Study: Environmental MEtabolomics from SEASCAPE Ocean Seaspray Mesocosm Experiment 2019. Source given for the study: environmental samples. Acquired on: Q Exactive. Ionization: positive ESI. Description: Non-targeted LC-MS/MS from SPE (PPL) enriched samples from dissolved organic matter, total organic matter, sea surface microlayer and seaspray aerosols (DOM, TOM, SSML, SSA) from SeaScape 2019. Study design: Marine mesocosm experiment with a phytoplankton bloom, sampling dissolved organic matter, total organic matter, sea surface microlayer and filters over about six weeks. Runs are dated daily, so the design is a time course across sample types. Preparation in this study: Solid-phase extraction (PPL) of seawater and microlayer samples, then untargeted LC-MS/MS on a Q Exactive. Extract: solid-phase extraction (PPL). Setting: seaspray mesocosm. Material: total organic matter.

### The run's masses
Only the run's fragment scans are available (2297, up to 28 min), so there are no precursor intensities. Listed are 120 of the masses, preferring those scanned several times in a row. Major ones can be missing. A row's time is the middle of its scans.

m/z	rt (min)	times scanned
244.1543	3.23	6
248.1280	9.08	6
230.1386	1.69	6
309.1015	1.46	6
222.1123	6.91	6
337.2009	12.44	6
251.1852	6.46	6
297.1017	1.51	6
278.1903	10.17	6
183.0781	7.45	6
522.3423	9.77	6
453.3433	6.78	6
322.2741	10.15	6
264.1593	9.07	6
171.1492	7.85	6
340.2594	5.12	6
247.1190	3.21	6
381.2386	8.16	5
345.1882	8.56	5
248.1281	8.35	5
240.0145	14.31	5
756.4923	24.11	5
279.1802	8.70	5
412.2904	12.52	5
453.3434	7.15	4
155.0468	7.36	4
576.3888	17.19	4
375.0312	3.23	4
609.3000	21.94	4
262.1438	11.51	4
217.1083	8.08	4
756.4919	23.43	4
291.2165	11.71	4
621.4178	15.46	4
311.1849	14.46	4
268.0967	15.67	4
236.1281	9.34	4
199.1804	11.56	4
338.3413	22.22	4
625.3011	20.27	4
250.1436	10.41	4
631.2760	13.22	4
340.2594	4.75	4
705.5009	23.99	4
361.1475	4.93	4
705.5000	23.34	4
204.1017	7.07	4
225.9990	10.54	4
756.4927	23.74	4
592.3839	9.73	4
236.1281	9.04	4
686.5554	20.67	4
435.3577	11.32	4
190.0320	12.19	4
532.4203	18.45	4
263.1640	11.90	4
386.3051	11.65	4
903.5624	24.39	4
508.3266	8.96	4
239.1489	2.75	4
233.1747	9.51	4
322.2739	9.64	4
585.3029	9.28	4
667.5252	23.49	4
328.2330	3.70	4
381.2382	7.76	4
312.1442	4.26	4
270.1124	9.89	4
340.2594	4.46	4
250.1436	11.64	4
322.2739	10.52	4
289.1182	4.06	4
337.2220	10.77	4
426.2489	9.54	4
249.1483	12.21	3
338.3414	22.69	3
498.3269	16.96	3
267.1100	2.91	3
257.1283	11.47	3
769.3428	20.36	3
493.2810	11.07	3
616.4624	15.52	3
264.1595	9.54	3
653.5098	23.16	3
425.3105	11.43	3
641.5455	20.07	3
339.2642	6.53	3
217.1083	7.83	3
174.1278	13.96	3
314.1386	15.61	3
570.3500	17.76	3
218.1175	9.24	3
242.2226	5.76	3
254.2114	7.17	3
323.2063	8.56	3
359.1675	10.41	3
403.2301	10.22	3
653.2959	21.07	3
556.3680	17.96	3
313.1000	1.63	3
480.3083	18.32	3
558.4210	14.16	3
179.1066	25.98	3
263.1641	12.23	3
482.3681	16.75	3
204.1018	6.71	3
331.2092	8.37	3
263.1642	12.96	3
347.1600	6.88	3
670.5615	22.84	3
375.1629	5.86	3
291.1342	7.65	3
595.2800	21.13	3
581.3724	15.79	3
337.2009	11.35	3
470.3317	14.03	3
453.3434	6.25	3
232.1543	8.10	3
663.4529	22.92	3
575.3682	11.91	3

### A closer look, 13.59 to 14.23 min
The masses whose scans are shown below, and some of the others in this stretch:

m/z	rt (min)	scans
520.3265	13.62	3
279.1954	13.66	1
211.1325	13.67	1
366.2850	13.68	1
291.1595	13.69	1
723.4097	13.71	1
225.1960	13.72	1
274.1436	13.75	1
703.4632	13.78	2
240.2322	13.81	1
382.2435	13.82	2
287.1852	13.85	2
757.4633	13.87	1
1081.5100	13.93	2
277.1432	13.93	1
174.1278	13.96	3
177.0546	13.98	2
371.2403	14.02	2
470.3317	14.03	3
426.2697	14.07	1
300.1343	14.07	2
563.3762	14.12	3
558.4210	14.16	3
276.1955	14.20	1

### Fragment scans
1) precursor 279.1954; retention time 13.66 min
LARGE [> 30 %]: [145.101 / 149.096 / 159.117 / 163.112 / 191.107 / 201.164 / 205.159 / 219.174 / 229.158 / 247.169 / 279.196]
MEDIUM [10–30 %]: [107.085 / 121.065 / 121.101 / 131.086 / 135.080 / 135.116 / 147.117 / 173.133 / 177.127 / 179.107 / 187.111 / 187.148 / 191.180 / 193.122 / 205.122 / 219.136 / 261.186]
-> The ion is C17H27O3+. (p = 1.00).
Annotated peaks:
- 107.085 C8H11+
- 121.065 C8H9O+
- 121.101 C9H13+
- 131.086 C10H11+
- 135.080 C9H11O+
- 135.116 C10H15+
- 145.101 C11H13+
- 147.117 C11H15+
- 149.096 C10H13O+
- 159.117 C12H15+
- 163.112 C11H15O+
- 173.133 C13H17+
- 177.127 C12H17O+
- 179.107 C11H15O2+
- 187.148 C14H19+ (C3H8O3 lost)
- 191.107 C12H15O2+ (C5H12O lost)
- 191.180 C14H23+ (C3H4O3 lost)
- 193.122 C12H17O2+ (C5H10O lost)
- 201.164 C15H21+ (C2H6O3 lost)
- 205.122 C13H17O2+ (C4H10O lost)
- 205.159 C14H21O+ (C3H6O2 lost)
- 219.174 C15H23O+ (C2H4O2 lost)
- 229.158 C16H21O+
- 247.169 C16H23O2+ (CH4O lost)
- 261.186 C17H25O2+ (H2O lost)
- 279.196 precursor

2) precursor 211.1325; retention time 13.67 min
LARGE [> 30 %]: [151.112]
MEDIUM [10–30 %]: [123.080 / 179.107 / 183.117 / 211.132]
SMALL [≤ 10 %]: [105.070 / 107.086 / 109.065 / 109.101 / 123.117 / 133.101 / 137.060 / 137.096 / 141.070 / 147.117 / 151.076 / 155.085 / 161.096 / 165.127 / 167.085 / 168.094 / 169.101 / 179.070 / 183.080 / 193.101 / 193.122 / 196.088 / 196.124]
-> The ion is C12H19O3+. (p = 1.00).
Annotated peaks:
- 107.086 C8H11+
- 109.065 C7H9O+
- 123.080 C8H11O+ (C4H8O2 lost)
- 123.117 C9H15+ (C3H4O3 lost)
- 133.101 C10H13+ (C2H6O3 lost)
- 137.060 C8H9O2+ (C4H10O lost)
- 151.076 C9H11O2+ (C3H8O lost)
- 151.112 C10H15O+ (C2H4O2 lost)
- 165.127 C11H17O+ (CH2O2 lost)
- 179.107 C11H15O2+ (CH4O lost)
- 193.122 C12H17O2+ (H2O lost)
- 211.132 precursor

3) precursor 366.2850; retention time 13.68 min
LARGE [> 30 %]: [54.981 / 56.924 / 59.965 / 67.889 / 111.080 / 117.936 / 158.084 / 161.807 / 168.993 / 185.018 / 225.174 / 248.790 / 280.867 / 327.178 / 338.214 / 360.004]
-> The ion is C18H40NO6+. This scan alone may not settle the call.

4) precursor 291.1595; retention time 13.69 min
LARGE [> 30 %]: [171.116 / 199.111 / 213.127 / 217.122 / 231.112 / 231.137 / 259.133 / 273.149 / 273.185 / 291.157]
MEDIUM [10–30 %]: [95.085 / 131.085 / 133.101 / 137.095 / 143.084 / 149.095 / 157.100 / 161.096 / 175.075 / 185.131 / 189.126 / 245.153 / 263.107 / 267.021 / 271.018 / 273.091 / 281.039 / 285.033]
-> The ion is C17H23O4+. (p = 0.96).
Annotated peaks:
- 95.085 C7H11+
- 131.085 C10H11+
- 133.101 C10H13+
- 137.095 C9H13O+
- 149.095 C10H13O+
- 161.096 C11H13O+
- 171.116 C13H15+
- 175.075 C11H11O2+
- 185.131 C14H17+
- 189.126 C13H17O+
- 199.111 C14H15O+ (C3H8O3 lost)
- 213.127 C15H17O+ (C2H6O3 lost)
- 217.122 C14H17O2+ (C3H6O2 lost)
- 231.137 C15H19O2+ (C2H4O2 lost)
- 245.153 C16H21O2+ (CH2O2 lost)
- 259.133 C16H19O3+ (CH4O lost)
- 273.149 C17H21O3+ (H2O lost)
- 291.157 precursor

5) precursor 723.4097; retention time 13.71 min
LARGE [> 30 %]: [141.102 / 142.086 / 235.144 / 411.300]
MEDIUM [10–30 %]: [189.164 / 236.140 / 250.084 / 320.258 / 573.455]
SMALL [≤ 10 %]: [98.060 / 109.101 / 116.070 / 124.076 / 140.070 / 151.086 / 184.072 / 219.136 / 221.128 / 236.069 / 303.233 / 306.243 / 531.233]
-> By mass alone: 142.086 C7H12NO2+, 141.102 C7H13N2O+, 140.070 C7H10NO2+, 124.076 C7H10NO+, 116.070 C5H10NO2+, 109.101 C8H13+, 98.060 C5H8NO+.

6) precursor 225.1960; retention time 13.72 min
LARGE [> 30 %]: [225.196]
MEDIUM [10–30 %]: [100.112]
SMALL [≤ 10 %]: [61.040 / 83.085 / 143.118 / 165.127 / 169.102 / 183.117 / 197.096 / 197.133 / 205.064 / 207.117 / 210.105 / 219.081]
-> [M+H]+ of C13H24N2O: Dicyclohexylurea, O=C(NC1CCCCC1)NC1CCCCC1. (p = 0.96). Likely class: Organic carbonic acids and derivatives.
Structure candidates for C13H24N2O [M+H]+, most likely first:
- 0.96 Dicyclohexylurea, O=C(NC1CCCCC1)NC1CCCCC1
- 0.04 not listed
Annotated peaks:
- 83.085 C6H11+ from *C1CCCCC1
- 100.112 C6H14N+ from *NC1CCCCC1
- 143.118 C7H15N2O+ from *NC(=O)NC1CCCCC1
- 225.196 precursor

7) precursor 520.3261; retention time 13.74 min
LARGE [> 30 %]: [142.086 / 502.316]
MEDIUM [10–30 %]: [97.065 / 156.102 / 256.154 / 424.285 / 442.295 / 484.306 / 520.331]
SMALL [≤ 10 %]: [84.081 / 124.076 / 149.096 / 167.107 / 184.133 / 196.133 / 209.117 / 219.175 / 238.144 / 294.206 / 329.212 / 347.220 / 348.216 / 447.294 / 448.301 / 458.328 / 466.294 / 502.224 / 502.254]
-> The ion is C29H46NO7+. (p = 0.93).
Annotated peaks:
- 84.081 C5H10N+
- 97.065 C6H9O+
- 124.076 C7H10NO+
- 142.086 C7H12NO2+
- 149.096 C10H13O+
- 156.102 C8H14NO2+
- 167.107 C10H15O2+
- 196.133 C11H18NO2+
- 209.117 C12H17O3+
- 219.175 C15H23O+
- 238.144 C13H20NO3+
- 256.154 C13H22NO4+
- 347.220 C21H31O4+
- 348.216 C20H30NO4+
- 424.285 C27H38NO3+
- 442.295 C27H40NO4+ (C2H6O3 lost)
- 458.328 C28H44NO4+ (CH2O3 lost)
- 466.294 C29H40NO4+ (3 H2O lost)
- 484.306 C29H42NO5+ (2 H2O lost)
- 502.316 C29H44NO6+ (H2O lost)
- 520.331 precursor

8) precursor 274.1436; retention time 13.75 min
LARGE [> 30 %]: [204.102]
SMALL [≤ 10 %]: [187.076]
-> The ion is C16H20NO3+. (p = 0.99).
Annotated peaks:
- 204.102 C12H14NO2+ (C4H6O lost)

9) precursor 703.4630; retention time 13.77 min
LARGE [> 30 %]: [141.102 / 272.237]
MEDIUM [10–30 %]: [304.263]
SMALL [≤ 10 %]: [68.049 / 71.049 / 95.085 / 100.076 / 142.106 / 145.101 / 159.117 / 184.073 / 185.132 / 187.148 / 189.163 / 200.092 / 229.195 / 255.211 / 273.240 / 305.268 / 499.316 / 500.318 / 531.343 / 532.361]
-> By mass alone: 141.102 C7H13N2O+, 100.076 C5H10NO+. Tentative formulas, best first: C38H63N4O8+, score 0.37.

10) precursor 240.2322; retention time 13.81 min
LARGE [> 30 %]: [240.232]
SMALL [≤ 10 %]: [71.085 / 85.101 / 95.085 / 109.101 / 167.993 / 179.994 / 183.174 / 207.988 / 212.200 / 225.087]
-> The ion is C15H30NO+. (p = 0.91).
Structure candidates, most likely first:
- 0.14 N-cyclopropyldodecanamide, CCCCCCCCCCCC(=O)NC1CC1 as [M+H]+
- 0.04 Lauric isopropanolamide, CCCCCCCCCCCC(=O)NCC(C)O as [M+H-H2O]+
- 0.82 not listed
Annotated peaks:
- 71.085 C5H11+
- 85.101 C6H13+
- 95.085 C7H11+
- 109.101 C8H13+
- 183.174 C12H23O+ (C3H7N lost)
- 212.200 C13H26NO+ (C2H4 lost)
- 240.232 precursor

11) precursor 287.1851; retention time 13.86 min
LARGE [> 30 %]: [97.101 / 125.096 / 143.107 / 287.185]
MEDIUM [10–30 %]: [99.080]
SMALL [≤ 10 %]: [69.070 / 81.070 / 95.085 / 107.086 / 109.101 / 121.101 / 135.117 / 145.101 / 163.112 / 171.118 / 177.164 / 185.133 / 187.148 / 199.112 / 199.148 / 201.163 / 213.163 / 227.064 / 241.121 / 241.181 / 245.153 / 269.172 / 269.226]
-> The ion is C15H27O5+. (p = 0.98).
Annotated peaks:
- 69.070 C5H9+
- 81.070 C6H9+
- 95.085 C7H11+
- 97.101 C7H13+
- 99.080 C6H11O+
- 107.086 C8H11+
- 121.101 C9H13+
- 125.096 C8H13O+
- 143.107 C8H15O2+
- 177.164 C13H21+
- 287.185 precursor

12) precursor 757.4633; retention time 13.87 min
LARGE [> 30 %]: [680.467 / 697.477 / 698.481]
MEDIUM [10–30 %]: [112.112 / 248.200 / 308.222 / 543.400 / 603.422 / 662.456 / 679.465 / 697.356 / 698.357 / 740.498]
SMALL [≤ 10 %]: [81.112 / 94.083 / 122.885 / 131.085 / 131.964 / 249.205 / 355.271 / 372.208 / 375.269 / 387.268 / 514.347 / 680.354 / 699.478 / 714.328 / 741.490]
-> Tentative composition C42H65N2O10+. This scan alone may not settle the call.

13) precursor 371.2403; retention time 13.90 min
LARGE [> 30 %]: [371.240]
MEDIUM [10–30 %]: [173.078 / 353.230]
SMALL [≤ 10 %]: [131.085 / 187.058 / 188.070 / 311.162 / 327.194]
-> Ion C18H36NaO6+, likely [M+Na]+ of C18H36O6; structure open. (p = 0.99).
Annotated peaks:
- 173.078 C6H14NaO4+
- 187.058 C6H12NaO5+
- 353.230 C18H34NaO5+ (H2O lost)
- 371.240 precursor

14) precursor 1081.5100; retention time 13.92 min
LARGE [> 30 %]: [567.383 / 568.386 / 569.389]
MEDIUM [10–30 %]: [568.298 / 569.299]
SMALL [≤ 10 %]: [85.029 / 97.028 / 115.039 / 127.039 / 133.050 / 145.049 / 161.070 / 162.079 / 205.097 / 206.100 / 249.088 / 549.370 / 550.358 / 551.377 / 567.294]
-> By mass alone: 127.039 C6H7O3+, 115.039 C5H7O3+, 85.029 C4H5O2+.

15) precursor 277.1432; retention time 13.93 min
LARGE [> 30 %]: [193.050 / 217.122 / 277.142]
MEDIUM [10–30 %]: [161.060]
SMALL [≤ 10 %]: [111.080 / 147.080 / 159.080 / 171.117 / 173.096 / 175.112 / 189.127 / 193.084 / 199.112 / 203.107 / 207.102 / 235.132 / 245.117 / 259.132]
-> The ion is C16H21O4+. (p = 0.98).
Annotated peaks:
- 161.060 C10H9O2+
- 175.112 C12H15O+
- 193.050 C10H9O4+ (C6H12 lost)
- 199.112 C14H15O+ (C2H6O3 lost)
- 217.122 C14H17O2+ (C2H4O2 lost)
- 235.132 C14H19O3+ (C2H2O lost)
- 245.117 C15H17O3+ (CH4O lost)
- 259.132 C16H19O3+ (H2O lost)
- 277.142 precursor

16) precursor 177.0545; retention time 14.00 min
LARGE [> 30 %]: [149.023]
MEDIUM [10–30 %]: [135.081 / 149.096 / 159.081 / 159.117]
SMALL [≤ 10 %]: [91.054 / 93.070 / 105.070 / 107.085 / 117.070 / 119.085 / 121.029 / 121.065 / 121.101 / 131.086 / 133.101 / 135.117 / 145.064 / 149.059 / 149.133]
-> Tentatively Monoethyl phthalate, CCOC(=O)c1ccccc1C(=O)O (C10H10O4, [M+H-H2O]+). (p = 0.64).
Structure candidates for C10H10O4 [M+H-H2O]+, most likely first:
- 0.64 Monoethyl phthalate, CCOC(=O)c1ccccc1C(=O)O
- 0.36 not listed
Annotated peaks:
- 121.065 C8H9O+ (C2O2 lost)
- 149.023 C8H5O3+ (C2H4 lost)

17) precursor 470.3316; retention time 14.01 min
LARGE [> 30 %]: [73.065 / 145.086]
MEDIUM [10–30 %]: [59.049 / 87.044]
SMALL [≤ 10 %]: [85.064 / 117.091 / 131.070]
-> Ion C22H48NO9+, likely [M+NH4]+ of C22H44O9; structure open. (p = 0.90).
Annotated peaks:
- 59.049 C3H7O+
- 73.065 C4H9O+
- 87.044 C4H7O2+
- 117.091 C6H13O2+
- 131.070 C6H11O3+
- 145.086 C7H13O3+

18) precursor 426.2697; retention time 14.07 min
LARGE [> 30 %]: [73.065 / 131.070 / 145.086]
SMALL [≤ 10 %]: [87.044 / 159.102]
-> Tentative formulas, best first: C19H40NO9+, score 0.85. If right, neutral C19H36O9, [M+NH4]+. Under C19H40NO9+: fragments: 145.086 C7H13O3+, 131.070 C6H11O3+, 87.044 C4H7O2+, 73.065 C4H9O+.

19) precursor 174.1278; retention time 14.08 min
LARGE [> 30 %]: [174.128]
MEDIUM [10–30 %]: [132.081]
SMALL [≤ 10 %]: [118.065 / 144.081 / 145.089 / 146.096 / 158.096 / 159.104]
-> [M+H]+ of 2,2,4-Trimethyl-1,2-dihydroquinoline (C12H15N); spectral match. CC1=CC(C)(C)Nc2ccccc21 A positional isomer or stereoisomer could give the same spectrum. Compound class: Organoheterocyclic compounds > Quinolines and derivatives.
Annotated peaks:
- 118.065 C8H8N+ (C4H8 lost)
- 132.081 C9H10N+ (C3H6 lost)
- 144.081 C10H10N+ (C2H6 lost)
- 145.089 C10H11N+•
- 158.096 C11H12N+ (CH4 lost)
- 159.104 C11H13N+•
- 174.128 precursor

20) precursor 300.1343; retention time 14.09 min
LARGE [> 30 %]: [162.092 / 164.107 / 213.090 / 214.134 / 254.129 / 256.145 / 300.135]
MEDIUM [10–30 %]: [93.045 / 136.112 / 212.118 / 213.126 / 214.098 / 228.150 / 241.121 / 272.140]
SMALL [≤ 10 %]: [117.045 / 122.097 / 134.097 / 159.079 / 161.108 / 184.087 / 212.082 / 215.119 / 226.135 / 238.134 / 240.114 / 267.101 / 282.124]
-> Ion C16H18N3O3+, likely [M+H]+ of C16H17N3O3; structure open. (p = 0.93).
Annotated peaks:
- 93.045 C5H5N2+
- 117.045 C7H5N2+
- 122.097 C8H12N+
- 136.112 C9H14N+
- 162.092 C10H12NO+
- 164.107 C10H14NO+
- 184.087 C11H10N3+
- 212.082 C12H10N3O+ (C4H8O2 lost)
- 212.118 C13H14N3+ (C3H4O3 lost)
- 213.090 C14H13O2+ (C2H5N3O lost)
- 213.126 C15H17O+ (CHN3O2 lost)
- 214.098 C12H12N3O+ (C4H6O2 lost)
- 214.134 C13H16N3+ (C3H2O3 lost)
- 226.135 C14H16N3+ (C2H2O3 lost)
- 228.150 C14H18N3+ (C2O3 lost)
- 238.134 C15H16N3+ (CH2O3 lost)
- 240.114 C14H14N3O+ (C2H4O2 lost)
- 254.129 C15H16N3O+ (CH2O2 lost)
- 256.145 C15H18N3O+ (CO2 lost)
- 272.140 C15H18N3O2+ (CO lost)
- 282.124 C16H16N3O2+ (H2O lost)
- 300.135 precursor

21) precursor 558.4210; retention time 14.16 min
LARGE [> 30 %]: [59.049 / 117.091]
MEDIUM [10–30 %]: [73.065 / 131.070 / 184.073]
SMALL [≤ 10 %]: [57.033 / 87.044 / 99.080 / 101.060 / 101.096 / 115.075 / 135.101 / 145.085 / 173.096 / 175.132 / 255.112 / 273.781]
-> [M+NH4]+ of C27H56O10, probably PPG (9), CC(O)COC(C)COC(C)COC(C)COC(C)COC(C)COC(C)COC(C)COC(C)CO. (p = 0.76). Likely class: Organooxygen compounds.
Structure candidates for C27H56O10 [M+NH4]+, most likely first:
- 0.76 PPG (9), CC(O)COC(C)COC(C)COC(C)COC(C)COC(C)COC(C)COC(C)COC(C)CO
- 0.24 not listed
Annotated peaks:
- 57.033 C3H5O+
- 59.049 C3H7O+
- 73.065 C4H9O+
- 87.044 C4H7O2+
- 115.075 C6H11O2+
- 117.091 C6H13O2+
- 131.070 C6H11O3+
- 145.085 C7H13O3+

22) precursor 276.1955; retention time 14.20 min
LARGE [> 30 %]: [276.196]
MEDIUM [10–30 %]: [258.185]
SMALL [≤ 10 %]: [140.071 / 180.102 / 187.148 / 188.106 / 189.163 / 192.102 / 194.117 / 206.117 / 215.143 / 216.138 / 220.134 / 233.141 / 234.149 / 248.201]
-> The ion is C17H26NO2+. (p = 1.00).
Annotated peaks:
- 140.071 C7H10NO2+
- 180.102 C10H14NO2+ (C7H12 lost)
- 187.148 C14H19+ (C3H7NO2 lost)
- 188.106 C12H14NO+ (C5H12O lost)
- 189.163 C14H21+ (C3H5NO2 lost)
- 192.102 C11H14NO2+ (C6H12 lost)
- 194.117 C11H16NO2+ (C6H10 lost)
- 206.117 C12H16NO2+ (C5H10 lost)
- 215.143 C15H19O+ (C2H7NO lost)
- 216.138 C14H18NO+ (C3H8O lost)
- 220.134 C13H18NO2+ (C4H8 lost)
- 234.149 C14H20NO2+ (C3H6 lost)
- 248.201 C16H26NO+ (CO lost)
- 258.185 C17H24NO+ (H2O lost)
- 276.196 precursor

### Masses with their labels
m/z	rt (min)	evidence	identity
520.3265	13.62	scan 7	C29H46NO7+
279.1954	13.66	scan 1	C17H27O3+
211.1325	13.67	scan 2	C12H19O3+
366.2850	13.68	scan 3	probably C18H40NO6+
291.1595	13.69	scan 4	C17H23O4+
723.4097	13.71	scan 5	not assigned
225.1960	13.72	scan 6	Dicyclohexylurea, C13H24N2O [M+H]+, usually a lab contaminant
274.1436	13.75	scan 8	C16H20NO3+
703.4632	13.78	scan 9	not assigned
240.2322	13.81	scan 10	C15H30NO+
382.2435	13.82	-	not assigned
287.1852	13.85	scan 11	C15H27O5+
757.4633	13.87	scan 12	tentatively C42H65N2O10+
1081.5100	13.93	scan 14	not assigned
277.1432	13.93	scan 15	C16H21O4+
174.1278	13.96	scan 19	putatively 2,2,4-Trimethyl-1,2-dihydroquinoline, C12H15N [M+H]+, usually a lab contaminant
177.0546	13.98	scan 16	tentatively Monoethyl phthalate, C10H10O4 [M+H-H2O]+, usually a lab contaminant
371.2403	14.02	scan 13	probably C18H36O6 [M+Na]+
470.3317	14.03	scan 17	probably C22H44O9 [M+NH4]+
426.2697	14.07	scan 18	not assigned
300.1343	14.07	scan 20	probably C16H17N3O3 [M+H]+
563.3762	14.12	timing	probably [M+Na]+ of the molecule that gives 558.4210 (likely PPG (9)), usually a lab contaminant
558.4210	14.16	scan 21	likely PPG (9), C27H56O10 [M+NH4]+, usually a lab contaminant
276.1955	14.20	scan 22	C17H26NO2+

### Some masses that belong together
- At 14.16 min, 2 masses probably come from one molecule, likely PPG (9) (C27H56O10), usually a lab contaminant: 558.4210 [M+NH4]+ and 563.3762 [M+Na]+.